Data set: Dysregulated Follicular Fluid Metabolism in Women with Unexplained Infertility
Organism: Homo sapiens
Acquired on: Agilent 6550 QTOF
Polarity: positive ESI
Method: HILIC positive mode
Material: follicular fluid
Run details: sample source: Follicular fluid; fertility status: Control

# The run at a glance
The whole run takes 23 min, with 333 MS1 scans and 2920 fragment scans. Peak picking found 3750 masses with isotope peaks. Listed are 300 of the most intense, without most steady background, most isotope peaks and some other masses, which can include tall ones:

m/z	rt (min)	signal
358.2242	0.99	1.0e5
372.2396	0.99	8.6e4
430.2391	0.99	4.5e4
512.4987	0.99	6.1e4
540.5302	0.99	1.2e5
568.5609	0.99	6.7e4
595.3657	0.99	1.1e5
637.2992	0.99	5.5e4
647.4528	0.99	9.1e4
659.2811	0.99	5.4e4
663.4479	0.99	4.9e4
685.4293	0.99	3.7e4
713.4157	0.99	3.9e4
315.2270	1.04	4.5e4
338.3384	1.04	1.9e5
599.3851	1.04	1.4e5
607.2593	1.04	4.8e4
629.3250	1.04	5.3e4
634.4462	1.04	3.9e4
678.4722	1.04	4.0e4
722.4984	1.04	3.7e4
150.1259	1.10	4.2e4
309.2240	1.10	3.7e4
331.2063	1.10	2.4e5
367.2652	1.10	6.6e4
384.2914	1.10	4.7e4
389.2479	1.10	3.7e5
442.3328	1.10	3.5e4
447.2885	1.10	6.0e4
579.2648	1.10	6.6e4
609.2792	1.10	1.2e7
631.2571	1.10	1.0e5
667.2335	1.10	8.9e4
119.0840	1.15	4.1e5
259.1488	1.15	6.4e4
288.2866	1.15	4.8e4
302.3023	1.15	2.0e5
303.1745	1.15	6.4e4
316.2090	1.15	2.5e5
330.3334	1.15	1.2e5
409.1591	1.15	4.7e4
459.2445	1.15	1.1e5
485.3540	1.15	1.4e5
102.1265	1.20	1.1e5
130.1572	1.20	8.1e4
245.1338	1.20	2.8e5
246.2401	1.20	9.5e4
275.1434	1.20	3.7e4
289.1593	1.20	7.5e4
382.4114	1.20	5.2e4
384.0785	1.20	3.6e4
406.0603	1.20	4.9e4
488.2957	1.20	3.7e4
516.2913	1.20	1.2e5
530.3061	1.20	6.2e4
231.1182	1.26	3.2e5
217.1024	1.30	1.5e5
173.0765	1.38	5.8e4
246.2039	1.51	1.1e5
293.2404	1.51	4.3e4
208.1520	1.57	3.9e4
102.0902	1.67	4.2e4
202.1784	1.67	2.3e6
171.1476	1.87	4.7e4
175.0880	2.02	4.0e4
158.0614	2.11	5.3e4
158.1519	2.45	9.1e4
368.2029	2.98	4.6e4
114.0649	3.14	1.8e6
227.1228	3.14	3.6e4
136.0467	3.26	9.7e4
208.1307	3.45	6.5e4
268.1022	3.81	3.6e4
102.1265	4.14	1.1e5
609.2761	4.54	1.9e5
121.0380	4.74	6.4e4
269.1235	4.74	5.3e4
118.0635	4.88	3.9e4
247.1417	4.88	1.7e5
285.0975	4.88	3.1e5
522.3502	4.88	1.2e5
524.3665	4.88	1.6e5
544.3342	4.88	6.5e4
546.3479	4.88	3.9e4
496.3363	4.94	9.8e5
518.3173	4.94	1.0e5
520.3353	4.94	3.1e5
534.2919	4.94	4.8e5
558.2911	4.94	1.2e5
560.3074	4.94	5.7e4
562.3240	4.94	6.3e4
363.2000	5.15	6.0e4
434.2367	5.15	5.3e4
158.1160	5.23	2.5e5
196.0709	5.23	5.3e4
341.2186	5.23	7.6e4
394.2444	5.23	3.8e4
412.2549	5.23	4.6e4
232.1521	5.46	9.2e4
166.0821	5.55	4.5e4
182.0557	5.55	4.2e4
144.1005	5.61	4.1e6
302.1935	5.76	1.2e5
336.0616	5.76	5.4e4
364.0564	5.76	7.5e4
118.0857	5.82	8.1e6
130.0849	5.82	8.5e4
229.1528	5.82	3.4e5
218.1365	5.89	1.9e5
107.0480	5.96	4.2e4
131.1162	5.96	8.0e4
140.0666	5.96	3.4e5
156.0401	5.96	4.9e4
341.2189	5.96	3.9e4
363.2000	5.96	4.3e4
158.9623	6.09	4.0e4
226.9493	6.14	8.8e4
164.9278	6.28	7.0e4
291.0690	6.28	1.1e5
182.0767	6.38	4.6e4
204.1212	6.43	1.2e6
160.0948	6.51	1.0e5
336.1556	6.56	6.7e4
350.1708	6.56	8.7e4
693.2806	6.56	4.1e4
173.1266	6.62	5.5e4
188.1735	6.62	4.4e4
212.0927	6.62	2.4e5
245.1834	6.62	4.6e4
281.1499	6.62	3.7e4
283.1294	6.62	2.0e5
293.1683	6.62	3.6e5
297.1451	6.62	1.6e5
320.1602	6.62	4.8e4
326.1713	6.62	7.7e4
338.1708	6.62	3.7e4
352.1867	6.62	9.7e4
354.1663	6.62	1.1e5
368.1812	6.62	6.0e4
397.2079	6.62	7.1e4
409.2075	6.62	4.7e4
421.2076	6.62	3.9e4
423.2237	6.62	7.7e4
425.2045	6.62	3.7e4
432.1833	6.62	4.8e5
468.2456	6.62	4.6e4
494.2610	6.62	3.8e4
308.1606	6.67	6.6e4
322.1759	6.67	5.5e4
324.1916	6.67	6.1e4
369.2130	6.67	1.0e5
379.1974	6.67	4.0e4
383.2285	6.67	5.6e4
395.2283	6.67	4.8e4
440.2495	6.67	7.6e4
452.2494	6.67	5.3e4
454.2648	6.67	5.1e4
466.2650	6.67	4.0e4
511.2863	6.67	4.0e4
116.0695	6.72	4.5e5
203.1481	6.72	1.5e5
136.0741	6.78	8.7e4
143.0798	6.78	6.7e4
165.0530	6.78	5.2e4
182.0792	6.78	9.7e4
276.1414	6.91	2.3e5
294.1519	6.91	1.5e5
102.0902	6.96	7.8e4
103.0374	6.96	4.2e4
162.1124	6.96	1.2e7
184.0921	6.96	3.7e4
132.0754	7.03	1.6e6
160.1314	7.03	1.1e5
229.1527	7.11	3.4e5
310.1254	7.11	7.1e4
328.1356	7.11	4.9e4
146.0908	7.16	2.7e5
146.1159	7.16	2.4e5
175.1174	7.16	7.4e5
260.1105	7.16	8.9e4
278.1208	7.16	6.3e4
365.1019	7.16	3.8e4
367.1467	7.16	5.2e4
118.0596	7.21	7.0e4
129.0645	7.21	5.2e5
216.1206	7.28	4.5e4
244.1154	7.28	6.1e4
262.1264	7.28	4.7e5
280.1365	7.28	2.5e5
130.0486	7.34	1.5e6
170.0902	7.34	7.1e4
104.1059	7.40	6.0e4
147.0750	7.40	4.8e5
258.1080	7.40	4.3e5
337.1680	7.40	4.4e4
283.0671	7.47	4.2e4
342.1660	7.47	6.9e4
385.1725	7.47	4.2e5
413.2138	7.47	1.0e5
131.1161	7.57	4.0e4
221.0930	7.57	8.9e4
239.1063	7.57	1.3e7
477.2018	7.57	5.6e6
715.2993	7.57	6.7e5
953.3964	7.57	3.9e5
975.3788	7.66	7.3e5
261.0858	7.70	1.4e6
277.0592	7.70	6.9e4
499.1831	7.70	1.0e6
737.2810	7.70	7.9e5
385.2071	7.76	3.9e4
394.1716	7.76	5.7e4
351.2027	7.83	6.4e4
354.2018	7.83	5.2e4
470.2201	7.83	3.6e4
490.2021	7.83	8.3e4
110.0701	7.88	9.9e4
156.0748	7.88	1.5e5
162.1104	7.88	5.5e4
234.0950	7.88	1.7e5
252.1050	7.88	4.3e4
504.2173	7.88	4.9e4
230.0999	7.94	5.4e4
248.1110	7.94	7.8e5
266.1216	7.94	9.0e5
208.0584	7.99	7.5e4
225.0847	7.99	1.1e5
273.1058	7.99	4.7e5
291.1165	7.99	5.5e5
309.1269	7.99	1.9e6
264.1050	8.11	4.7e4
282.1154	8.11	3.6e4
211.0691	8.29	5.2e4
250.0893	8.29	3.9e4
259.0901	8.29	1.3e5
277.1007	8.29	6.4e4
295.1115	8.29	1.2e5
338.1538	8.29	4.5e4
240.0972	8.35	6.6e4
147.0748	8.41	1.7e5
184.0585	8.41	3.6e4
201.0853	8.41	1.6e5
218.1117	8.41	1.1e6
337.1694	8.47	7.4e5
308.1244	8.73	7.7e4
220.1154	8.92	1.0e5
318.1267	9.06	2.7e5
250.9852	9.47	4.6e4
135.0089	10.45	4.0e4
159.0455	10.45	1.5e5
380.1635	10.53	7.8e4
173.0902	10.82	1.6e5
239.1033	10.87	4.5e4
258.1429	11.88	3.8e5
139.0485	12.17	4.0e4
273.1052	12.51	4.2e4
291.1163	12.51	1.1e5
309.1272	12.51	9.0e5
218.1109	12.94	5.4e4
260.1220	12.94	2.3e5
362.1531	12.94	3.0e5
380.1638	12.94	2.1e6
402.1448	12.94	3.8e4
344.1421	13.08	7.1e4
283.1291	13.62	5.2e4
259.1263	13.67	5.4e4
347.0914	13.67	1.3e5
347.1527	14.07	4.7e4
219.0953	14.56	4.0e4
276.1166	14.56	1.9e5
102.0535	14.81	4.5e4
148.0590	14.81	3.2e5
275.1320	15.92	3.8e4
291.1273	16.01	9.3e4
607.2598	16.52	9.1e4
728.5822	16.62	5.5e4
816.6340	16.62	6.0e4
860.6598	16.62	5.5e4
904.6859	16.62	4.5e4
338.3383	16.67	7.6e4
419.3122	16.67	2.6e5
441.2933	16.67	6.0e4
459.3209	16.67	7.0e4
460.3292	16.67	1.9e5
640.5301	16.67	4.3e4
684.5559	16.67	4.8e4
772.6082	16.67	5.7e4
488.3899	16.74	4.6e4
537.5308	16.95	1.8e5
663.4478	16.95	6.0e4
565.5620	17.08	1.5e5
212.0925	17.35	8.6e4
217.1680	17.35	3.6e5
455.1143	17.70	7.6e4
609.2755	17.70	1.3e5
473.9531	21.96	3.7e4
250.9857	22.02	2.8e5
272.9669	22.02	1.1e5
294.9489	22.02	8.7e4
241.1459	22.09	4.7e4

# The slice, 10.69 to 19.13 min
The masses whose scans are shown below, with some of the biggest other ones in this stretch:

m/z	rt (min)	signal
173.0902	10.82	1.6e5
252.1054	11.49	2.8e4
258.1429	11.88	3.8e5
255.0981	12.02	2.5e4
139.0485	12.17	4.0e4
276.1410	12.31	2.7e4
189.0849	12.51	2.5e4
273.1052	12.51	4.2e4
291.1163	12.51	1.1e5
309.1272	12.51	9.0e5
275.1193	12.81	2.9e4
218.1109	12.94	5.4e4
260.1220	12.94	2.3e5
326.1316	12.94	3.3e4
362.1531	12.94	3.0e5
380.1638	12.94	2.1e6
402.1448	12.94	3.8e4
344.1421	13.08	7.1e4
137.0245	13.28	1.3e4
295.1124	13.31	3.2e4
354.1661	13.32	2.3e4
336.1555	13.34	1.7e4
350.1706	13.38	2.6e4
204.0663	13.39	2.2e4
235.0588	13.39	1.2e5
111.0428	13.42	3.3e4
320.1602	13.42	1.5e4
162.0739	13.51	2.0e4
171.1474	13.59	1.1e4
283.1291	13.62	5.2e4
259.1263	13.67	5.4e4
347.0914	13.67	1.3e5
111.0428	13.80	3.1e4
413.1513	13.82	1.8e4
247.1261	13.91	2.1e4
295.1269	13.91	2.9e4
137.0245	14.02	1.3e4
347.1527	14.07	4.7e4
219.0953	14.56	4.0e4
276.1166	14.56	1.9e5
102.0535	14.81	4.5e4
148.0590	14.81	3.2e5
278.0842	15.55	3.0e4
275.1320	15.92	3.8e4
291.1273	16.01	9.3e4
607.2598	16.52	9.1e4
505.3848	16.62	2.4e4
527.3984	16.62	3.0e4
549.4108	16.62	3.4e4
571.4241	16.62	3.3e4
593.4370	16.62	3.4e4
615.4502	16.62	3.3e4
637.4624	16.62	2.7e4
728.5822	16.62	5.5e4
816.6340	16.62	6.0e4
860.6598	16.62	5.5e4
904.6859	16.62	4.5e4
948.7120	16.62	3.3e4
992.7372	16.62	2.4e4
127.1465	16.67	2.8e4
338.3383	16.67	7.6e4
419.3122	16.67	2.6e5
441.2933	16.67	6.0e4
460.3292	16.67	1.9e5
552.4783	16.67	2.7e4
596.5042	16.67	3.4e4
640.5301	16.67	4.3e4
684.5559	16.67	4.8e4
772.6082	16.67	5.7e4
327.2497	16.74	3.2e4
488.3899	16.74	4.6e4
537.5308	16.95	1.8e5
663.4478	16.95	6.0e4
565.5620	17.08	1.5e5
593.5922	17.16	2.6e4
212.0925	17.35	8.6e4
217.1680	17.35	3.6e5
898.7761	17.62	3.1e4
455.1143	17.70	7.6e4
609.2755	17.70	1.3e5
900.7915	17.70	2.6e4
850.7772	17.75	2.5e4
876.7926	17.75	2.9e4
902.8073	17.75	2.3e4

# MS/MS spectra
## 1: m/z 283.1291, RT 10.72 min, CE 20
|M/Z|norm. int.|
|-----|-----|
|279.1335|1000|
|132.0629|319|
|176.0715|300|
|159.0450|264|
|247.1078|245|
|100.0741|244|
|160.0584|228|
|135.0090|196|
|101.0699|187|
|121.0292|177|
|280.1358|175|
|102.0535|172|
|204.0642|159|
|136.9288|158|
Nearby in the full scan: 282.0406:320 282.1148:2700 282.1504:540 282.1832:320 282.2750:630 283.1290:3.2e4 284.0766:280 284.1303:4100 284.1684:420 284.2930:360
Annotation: Ion formula probably C10H23N2O5S+. This scan alone may not settle the call.

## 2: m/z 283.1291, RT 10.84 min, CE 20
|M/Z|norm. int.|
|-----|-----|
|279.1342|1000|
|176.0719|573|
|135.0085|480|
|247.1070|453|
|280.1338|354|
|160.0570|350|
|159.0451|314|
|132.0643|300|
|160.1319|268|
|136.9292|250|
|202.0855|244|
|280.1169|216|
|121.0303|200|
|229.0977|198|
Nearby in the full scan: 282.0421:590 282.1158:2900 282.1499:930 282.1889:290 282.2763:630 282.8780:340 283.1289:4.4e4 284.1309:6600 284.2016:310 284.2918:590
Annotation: Reads as metal adduct ion.

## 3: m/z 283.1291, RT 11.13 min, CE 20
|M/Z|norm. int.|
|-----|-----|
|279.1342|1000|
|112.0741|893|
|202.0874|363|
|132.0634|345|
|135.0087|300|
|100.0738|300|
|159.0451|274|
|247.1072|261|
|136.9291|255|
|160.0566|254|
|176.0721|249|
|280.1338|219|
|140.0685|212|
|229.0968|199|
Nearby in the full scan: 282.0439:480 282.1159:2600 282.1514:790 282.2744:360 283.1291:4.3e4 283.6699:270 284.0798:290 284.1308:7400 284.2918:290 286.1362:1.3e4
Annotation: Ion formula probably C10H23N2O5S+. This scan alone may not settle the call.

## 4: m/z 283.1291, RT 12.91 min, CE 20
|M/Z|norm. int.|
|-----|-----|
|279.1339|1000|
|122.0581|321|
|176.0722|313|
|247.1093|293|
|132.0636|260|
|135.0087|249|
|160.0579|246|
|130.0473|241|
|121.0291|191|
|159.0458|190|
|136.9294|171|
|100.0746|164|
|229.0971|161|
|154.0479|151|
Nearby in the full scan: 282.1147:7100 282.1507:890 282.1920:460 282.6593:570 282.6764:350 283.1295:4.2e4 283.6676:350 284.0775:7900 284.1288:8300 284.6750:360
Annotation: Ion formula probably C10H23N2O5S+. This scan alone may not settle the call.

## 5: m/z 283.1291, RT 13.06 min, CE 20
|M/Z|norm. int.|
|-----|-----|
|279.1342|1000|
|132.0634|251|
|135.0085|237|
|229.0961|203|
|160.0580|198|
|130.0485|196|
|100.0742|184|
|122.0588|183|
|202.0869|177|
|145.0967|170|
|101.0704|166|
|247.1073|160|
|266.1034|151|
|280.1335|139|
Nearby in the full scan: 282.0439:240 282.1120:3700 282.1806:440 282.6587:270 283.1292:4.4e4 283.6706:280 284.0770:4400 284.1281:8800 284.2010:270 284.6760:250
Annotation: Ion formula probably C10H23N2O5S+. This scan alone may not settle the call.

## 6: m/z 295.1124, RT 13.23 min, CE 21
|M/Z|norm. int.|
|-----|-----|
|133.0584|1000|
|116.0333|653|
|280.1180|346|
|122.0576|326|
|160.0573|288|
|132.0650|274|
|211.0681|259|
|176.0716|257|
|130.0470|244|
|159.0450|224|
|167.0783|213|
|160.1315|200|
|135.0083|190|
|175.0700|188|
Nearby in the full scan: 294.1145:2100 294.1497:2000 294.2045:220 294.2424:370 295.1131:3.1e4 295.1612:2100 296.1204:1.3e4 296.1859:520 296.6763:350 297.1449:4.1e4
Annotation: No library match. Formula: undetermined. Low-mass fragments fit 132.0650 C5H10NO3+, 116.0333 C4H6NO3+.

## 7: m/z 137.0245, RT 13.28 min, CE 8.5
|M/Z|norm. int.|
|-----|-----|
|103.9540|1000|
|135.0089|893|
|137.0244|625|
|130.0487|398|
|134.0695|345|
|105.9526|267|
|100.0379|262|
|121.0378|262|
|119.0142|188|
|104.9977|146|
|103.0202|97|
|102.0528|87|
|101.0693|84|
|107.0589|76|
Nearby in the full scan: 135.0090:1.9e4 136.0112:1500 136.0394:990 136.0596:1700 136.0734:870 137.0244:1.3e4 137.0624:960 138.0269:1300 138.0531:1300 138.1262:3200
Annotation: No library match. Formula: undetermined. Neutral losses: H2O to 119.0142, CH4O to 104.9977.

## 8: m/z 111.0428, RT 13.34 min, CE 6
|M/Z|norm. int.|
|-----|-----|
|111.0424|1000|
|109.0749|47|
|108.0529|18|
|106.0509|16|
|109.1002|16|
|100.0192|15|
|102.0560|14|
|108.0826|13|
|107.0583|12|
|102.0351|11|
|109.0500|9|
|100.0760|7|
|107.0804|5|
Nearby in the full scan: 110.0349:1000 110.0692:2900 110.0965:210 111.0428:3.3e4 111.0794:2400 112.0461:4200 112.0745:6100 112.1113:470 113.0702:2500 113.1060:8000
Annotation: Ion formula probably C6H7O2+. Possibly formed in the source.

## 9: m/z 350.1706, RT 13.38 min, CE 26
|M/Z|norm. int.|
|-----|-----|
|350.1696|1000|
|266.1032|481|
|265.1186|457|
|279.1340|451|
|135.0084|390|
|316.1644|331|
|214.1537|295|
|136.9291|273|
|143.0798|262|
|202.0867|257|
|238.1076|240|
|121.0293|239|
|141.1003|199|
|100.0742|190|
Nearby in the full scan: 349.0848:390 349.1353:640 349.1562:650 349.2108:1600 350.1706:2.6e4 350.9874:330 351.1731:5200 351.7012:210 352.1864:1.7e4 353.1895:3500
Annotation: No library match. Formula: undetermined. Low-mass fragments fit 143.0798 C6H11N2O2+.

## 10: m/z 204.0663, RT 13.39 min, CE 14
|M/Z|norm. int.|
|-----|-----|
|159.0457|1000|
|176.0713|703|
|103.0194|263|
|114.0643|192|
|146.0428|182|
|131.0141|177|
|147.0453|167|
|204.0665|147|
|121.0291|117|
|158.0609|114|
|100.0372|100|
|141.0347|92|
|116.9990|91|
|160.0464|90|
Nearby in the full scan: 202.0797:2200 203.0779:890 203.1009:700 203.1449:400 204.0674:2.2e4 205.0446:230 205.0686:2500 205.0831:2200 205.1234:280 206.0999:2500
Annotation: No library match. Formula: undetermined. Neutral losses: CO to 176.0713, CH3NO to 159.0457, CH2O2 to 158.0609.

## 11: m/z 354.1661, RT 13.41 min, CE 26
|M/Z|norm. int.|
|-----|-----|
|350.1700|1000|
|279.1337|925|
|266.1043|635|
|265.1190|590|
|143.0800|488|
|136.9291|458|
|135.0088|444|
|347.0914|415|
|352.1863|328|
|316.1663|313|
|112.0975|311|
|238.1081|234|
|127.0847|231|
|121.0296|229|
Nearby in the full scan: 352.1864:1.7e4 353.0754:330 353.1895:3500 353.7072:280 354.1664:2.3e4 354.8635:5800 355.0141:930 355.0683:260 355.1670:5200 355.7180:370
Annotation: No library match. Formula: undetermined. Neutral losses: C2H5NO2 to 279.1337. Low-mass fragments fit 143.0800 C6H11N2O2+.

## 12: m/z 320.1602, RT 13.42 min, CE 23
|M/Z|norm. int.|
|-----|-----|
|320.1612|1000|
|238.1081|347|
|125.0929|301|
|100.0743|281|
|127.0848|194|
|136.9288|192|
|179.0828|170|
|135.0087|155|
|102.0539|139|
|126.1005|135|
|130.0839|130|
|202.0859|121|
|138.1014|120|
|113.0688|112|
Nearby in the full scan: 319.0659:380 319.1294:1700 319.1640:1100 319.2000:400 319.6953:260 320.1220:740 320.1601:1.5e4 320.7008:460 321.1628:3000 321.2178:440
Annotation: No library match. Formula: undetermined. Low-mass fragments fit 102.0539 C4H8NO2+.

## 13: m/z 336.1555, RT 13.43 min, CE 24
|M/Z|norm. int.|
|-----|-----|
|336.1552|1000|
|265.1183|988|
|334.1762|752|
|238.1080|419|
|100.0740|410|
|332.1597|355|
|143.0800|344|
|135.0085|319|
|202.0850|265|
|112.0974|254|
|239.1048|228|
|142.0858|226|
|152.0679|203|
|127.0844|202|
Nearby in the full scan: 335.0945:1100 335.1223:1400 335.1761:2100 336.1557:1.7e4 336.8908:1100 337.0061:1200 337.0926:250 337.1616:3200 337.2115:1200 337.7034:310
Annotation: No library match. Formula: undetermined. Low-mass fragments fit 143.0800 C6H11N2O2+, 142.0858 C7H12NO2+.

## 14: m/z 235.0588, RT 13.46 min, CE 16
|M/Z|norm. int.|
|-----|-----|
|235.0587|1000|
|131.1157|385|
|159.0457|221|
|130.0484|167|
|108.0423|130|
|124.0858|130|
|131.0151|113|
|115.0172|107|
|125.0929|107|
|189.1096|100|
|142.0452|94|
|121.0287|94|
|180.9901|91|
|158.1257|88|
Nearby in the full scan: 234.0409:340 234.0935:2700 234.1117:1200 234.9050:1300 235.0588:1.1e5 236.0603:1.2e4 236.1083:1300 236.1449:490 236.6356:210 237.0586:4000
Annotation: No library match. Formula: undetermined. Low-mass fragments fit 130.0484 C5H8NO3+.

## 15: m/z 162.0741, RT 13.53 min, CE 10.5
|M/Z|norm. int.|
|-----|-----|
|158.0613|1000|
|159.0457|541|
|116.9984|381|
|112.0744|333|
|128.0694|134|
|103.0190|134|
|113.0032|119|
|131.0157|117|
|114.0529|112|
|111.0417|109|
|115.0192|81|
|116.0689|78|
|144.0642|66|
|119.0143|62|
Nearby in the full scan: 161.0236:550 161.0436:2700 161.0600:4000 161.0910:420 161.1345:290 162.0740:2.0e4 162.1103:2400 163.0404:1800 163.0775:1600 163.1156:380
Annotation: Ion formula probably C6H12NO4+. This spectrum alone may not be enough to confirm it. Much of the strong signal is not assigned to this ion.

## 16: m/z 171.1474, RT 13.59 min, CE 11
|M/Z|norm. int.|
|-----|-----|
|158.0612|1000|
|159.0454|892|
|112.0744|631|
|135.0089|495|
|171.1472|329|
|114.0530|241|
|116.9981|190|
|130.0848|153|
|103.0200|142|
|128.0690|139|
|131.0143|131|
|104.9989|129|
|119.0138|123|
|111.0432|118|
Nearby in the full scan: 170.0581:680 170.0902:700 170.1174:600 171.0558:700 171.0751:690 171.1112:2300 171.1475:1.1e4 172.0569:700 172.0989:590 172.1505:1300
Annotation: Ion formula probably C9H19N2O+. This spectrum alone may not be enough to confirm it. Much of the strong signal is not assigned to this ion.

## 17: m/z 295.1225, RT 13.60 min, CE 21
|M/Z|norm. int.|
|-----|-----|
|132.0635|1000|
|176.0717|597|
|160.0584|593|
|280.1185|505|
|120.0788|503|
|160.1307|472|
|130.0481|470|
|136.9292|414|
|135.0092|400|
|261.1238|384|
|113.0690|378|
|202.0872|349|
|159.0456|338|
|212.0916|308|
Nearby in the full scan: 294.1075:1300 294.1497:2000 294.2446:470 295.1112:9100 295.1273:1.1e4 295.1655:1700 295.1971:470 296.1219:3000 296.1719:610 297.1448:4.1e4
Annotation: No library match. Formula: undetermined. Low-mass fragments fit 132.0635 C5H10NO3+, 130.0481 C5H8NO3+, 120.0788 C8H10N+.

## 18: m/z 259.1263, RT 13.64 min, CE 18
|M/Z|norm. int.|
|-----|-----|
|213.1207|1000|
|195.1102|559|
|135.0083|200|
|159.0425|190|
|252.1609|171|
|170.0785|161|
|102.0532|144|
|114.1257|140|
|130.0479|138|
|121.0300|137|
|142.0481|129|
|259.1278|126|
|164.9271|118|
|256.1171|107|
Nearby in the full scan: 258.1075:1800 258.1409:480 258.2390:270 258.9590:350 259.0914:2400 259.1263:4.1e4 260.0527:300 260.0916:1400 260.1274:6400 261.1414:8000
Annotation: Ion formula probably C11H19N2O5+. Another ion of the same compound would help confirm this.
Assigned peaks: 259.1278 precursor; 213.1207 C10H17N2O3+; 195.1102 C10H15N2O2+; 159.0425 C10H7O2+; 142.0481 C6H8NO3+; 130.0479 C5H8NO3+; 102.0532 C4H8NO2+

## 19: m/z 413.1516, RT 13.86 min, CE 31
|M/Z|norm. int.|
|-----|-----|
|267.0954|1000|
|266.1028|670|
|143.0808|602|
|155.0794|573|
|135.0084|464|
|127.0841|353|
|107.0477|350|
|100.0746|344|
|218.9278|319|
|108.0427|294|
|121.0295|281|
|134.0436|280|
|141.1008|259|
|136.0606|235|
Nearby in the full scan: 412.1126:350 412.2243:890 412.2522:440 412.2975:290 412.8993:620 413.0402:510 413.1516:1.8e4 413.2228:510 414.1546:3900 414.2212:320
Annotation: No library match. Formula: undetermined. Neutral losses: C6H10O4 to 267.0954.

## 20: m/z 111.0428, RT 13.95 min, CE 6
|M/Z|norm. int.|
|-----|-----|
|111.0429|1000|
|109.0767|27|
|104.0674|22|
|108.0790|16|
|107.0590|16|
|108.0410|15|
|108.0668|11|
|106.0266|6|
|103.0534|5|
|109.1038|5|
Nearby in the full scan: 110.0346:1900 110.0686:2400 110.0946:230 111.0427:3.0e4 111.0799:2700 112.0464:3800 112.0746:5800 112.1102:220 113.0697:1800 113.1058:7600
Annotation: Ion formula probably C6H7O2+. Possibly formed in the source.

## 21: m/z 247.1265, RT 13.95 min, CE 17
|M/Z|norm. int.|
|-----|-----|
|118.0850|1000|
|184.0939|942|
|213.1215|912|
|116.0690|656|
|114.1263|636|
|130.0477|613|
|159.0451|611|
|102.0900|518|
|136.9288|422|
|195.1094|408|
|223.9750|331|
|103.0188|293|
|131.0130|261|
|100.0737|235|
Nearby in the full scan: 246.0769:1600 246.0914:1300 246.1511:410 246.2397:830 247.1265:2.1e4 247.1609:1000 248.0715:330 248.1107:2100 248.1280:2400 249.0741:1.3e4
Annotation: Ion formula probably C10H19N2O5+. This scan alone may not settle the call.

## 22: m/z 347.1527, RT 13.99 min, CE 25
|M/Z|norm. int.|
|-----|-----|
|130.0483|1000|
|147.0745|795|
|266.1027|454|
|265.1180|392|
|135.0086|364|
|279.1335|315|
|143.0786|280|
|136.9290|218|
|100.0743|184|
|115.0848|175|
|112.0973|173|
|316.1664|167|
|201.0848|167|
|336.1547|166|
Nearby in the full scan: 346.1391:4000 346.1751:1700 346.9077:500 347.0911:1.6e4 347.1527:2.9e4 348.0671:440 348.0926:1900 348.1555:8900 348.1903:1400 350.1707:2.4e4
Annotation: Ion formula probably C13H23N4O7+. This scan alone may not settle the call.

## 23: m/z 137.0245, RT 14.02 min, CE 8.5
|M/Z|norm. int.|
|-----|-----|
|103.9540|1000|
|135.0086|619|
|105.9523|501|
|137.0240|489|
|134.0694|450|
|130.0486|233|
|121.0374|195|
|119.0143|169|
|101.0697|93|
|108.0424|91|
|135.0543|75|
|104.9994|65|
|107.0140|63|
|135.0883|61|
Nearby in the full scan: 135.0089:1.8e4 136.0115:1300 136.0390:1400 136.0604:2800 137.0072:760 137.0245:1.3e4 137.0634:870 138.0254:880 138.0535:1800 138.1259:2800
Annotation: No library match. Formula: undetermined. Neutral losses: H2O to 119.0143.

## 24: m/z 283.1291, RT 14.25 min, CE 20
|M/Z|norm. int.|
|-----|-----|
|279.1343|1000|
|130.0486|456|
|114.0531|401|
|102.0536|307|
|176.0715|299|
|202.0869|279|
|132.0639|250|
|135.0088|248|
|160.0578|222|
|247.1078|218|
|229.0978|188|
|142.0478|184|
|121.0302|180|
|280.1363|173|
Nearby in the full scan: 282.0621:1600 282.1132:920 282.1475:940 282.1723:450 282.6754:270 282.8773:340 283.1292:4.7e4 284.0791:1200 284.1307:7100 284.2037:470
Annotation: C10H23N2O5S+; most likely C10H22N2O5S as [M+H]+. No structure assigned. This scan alone may not settle the call.
Assigned peaks: 247.1078 C10H19N2O3S+; 229.0978 C10H17N2O2S+; 202.0869 C9H16NO2S+; 176.0715 C7H14NO2S+; 142.0478 C6H8NO3+; 132.0639 C5H10NO3+; 130.0486 C5H8NO3+; 121.0302 C4H9O2S+; 114.0531 C5H8NO2+; 102.0536 C4H8NO2+

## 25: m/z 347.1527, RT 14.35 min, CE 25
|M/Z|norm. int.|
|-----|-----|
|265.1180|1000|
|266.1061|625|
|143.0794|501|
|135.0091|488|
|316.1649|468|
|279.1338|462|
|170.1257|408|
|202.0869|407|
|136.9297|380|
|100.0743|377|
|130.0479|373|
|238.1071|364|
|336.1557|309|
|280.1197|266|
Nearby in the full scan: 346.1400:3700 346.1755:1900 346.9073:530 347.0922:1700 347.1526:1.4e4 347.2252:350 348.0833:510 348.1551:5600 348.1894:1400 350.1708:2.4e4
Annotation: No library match. Formula: undetermined. Low-mass fragments fit 143.0794 C6H11N2O2+, 130.0479 C5H8NO3+.

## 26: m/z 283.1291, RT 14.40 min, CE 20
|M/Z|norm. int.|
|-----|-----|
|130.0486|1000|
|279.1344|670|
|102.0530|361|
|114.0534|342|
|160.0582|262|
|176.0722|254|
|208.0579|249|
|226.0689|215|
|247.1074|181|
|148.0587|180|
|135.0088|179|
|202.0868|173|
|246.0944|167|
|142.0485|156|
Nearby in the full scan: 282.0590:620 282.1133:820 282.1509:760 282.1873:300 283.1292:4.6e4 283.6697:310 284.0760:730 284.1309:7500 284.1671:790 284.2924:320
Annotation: Ion formula probably C10H23N2O5S+. This scan alone may not settle the call.

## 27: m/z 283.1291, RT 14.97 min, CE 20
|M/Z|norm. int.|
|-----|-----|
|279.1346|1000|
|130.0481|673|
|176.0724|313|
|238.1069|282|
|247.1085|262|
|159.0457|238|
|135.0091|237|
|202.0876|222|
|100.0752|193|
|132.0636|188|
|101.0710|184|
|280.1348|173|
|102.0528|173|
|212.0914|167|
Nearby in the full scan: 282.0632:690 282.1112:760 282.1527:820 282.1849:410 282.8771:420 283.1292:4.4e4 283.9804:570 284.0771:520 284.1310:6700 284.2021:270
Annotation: C10H23N2O5S+; most likely C10H22N2O5S as [M+H]+. No structure assigned. This scan alone may not settle the call.
Assigned peaks: 247.1085 C10H19N2O3S+; 202.0876 C9H16NO2S+; 176.0724 C7H14NO2S+; 159.0457 C7H11O2S+; 132.0636 C5H10NO3+; 130.0481 C5H8NO3+; 101.0710 C4H9N2O+; 100.0752 C5H10NO+

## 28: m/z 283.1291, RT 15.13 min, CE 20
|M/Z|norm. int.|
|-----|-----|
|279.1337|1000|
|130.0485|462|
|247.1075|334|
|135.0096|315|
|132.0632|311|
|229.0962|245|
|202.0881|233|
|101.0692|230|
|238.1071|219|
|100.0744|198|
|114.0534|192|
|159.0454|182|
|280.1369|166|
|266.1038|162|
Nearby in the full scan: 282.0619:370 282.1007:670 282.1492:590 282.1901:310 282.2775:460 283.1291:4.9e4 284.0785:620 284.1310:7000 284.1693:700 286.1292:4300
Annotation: Reads as metal adduct ion.

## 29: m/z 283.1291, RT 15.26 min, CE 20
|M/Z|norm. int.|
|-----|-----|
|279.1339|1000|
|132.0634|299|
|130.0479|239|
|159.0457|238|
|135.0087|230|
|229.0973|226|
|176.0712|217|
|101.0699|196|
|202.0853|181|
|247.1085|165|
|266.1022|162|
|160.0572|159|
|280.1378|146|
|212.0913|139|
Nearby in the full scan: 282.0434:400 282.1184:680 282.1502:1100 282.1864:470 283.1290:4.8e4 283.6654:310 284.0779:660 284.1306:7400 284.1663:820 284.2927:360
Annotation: Ion formula probably C10H23N2O5S+. This scan alone may not settle the call.

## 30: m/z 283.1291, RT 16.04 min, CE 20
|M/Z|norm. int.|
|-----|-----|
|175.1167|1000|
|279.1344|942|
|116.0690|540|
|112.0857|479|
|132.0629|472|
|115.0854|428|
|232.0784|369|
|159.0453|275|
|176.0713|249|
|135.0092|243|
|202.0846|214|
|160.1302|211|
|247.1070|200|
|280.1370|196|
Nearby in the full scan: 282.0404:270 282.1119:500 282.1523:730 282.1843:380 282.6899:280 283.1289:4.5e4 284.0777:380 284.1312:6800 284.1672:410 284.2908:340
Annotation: Ion formula probably C10H23N2O5S+. This scan alone may not settle the call.

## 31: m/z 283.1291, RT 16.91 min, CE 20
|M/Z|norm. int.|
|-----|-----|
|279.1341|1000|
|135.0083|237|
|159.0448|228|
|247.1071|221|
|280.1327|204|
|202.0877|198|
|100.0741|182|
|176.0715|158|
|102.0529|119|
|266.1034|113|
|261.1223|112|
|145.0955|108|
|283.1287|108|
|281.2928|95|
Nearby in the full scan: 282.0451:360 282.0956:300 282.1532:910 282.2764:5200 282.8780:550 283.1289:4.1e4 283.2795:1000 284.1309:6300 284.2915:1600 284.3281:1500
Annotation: Reads as metal adduct ion.

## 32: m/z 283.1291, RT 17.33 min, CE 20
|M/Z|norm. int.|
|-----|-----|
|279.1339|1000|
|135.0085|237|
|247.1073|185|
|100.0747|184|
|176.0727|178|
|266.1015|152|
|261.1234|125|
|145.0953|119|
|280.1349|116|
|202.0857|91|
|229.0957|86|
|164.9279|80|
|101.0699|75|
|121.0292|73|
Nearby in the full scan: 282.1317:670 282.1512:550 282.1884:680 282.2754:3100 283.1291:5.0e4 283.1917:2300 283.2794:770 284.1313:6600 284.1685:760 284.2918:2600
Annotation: Reads as metal adduct ion.

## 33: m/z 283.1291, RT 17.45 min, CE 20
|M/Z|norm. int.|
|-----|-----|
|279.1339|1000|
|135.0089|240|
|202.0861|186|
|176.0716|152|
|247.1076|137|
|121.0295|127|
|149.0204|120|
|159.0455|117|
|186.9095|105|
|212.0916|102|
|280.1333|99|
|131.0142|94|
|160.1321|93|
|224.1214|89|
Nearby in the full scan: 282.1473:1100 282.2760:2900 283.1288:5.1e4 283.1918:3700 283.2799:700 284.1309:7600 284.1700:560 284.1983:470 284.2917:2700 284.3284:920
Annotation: Reads as metal adduct ion.

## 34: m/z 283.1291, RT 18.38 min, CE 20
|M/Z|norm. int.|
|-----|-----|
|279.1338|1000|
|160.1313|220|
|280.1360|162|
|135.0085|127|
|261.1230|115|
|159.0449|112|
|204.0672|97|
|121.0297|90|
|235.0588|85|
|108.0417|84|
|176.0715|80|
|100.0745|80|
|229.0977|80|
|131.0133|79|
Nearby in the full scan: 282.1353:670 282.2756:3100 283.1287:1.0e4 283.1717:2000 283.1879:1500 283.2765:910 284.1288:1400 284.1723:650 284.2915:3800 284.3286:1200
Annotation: Ion formula probably C10H23N2O5S+. This scan alone may not settle the call. Much of the strong signal is not assigned to this ion.

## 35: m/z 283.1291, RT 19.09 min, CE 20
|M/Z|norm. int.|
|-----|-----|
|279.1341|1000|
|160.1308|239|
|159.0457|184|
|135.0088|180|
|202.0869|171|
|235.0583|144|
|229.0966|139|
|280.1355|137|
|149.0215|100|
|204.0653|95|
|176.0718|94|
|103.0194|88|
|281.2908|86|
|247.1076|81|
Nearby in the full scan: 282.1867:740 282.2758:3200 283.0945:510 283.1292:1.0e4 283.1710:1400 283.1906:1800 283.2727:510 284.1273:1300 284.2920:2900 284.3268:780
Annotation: Ion formula probably C10H23N2O5S+. This scan alone may not settle the call. Much of the strong signal is not assigned to this ion.

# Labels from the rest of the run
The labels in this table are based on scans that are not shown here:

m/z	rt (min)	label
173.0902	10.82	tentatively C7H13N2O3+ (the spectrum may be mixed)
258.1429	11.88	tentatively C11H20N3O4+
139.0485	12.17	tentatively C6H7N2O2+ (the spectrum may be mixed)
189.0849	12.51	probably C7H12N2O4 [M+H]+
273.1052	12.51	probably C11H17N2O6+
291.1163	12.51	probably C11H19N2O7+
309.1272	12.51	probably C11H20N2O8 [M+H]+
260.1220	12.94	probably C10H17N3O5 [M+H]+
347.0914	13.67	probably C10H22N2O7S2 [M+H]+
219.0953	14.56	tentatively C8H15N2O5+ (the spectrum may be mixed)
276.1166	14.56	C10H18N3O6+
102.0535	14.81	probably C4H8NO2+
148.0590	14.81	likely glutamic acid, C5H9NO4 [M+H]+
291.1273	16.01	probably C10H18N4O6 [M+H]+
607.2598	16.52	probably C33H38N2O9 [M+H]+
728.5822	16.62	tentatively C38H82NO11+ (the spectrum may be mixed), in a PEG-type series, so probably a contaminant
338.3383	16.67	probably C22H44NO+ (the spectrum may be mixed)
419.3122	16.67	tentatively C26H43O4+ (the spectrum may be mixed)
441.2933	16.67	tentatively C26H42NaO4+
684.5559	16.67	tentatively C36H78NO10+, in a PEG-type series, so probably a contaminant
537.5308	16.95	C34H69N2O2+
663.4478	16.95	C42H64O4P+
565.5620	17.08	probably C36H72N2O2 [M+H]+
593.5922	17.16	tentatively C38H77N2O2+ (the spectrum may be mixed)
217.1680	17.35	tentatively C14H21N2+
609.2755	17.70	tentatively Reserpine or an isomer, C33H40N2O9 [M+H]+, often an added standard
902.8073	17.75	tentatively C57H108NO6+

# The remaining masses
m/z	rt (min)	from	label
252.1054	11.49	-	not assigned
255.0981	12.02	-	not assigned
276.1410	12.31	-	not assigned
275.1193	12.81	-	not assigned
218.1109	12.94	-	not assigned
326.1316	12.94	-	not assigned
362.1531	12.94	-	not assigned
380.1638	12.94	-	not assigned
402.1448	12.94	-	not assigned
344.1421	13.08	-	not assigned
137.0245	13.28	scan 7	not assigned
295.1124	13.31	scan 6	not assigned
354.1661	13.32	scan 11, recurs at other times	not assigned (perhaps background, or a peak's tail)
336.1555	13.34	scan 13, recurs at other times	not assigned (perhaps background, or a peak's tail)
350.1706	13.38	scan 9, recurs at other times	not assigned (perhaps background, or a peak's tail)
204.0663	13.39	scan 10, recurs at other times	not assigned (perhaps background, or a peak's tail)
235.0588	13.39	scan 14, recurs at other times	not assigned (perhaps background, or a peak's tail)
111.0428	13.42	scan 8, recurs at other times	tentatively C6H7O2+ (perhaps background, or a peak's tail)
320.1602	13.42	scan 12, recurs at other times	not assigned (perhaps background, or a peak's tail)
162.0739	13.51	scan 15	tentatively C6H12NO4+ (the spectrum may be mixed)
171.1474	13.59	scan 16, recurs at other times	tentatively C9H19N2O+ (the spectrum may be mixed) (perhaps background, or a peak's tail)
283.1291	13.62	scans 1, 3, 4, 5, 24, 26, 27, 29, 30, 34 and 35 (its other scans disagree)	probably C10H22N2O5S [M+H]+
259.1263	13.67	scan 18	tentatively C11H19N2O5+
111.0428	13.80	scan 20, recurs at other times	tentatively C6H7O2+ (perhaps background, or a peak's tail)
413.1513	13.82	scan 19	not assigned
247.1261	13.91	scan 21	tentatively C10H19N2O5+
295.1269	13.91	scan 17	not assigned
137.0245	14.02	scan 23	not assigned
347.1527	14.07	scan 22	tentatively C13H23N4O7+
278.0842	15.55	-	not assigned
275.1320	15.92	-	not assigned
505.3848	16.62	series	likely an ethoxylated polymer, in a series with steps of C2H4O
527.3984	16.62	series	likely an ethoxylated polymer, in a series with steps of C2H4O
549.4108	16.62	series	likely an ethoxylated polymer, in a series with steps of C2H4O
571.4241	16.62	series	likely an ethoxylated polymer, in a series with steps of C2H4O
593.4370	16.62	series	likely an ethoxylated polymer, in a series with steps of C2H4O
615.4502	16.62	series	likely an ethoxylated polymer, in a series with steps of C2H4O
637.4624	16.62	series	likely an ethoxylated polymer, in a series with steps of C2H4O
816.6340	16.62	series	likely an ethoxylated polymer, in a series with steps of C2H4O
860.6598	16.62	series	likely an ethoxylated polymer, in a series with steps of C2H4O
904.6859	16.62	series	likely an ethoxylated polymer, in a series with steps of C2H4O
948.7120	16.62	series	likely an ethoxylated polymer, in a series with steps of C2H4O
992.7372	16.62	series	likely an ethoxylated polymer, in a series with steps of C2H4O
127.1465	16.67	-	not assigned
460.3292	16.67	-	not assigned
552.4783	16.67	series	likely an ethoxylated polymer, in a series with steps of C2H4O
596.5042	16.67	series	likely an ethoxylated polymer, in a series with steps of C2H4O
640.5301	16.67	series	likely an ethoxylated polymer, in a series with steps of C2H4O
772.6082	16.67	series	likely an ethoxylated polymer, in a series with steps of C2H4O
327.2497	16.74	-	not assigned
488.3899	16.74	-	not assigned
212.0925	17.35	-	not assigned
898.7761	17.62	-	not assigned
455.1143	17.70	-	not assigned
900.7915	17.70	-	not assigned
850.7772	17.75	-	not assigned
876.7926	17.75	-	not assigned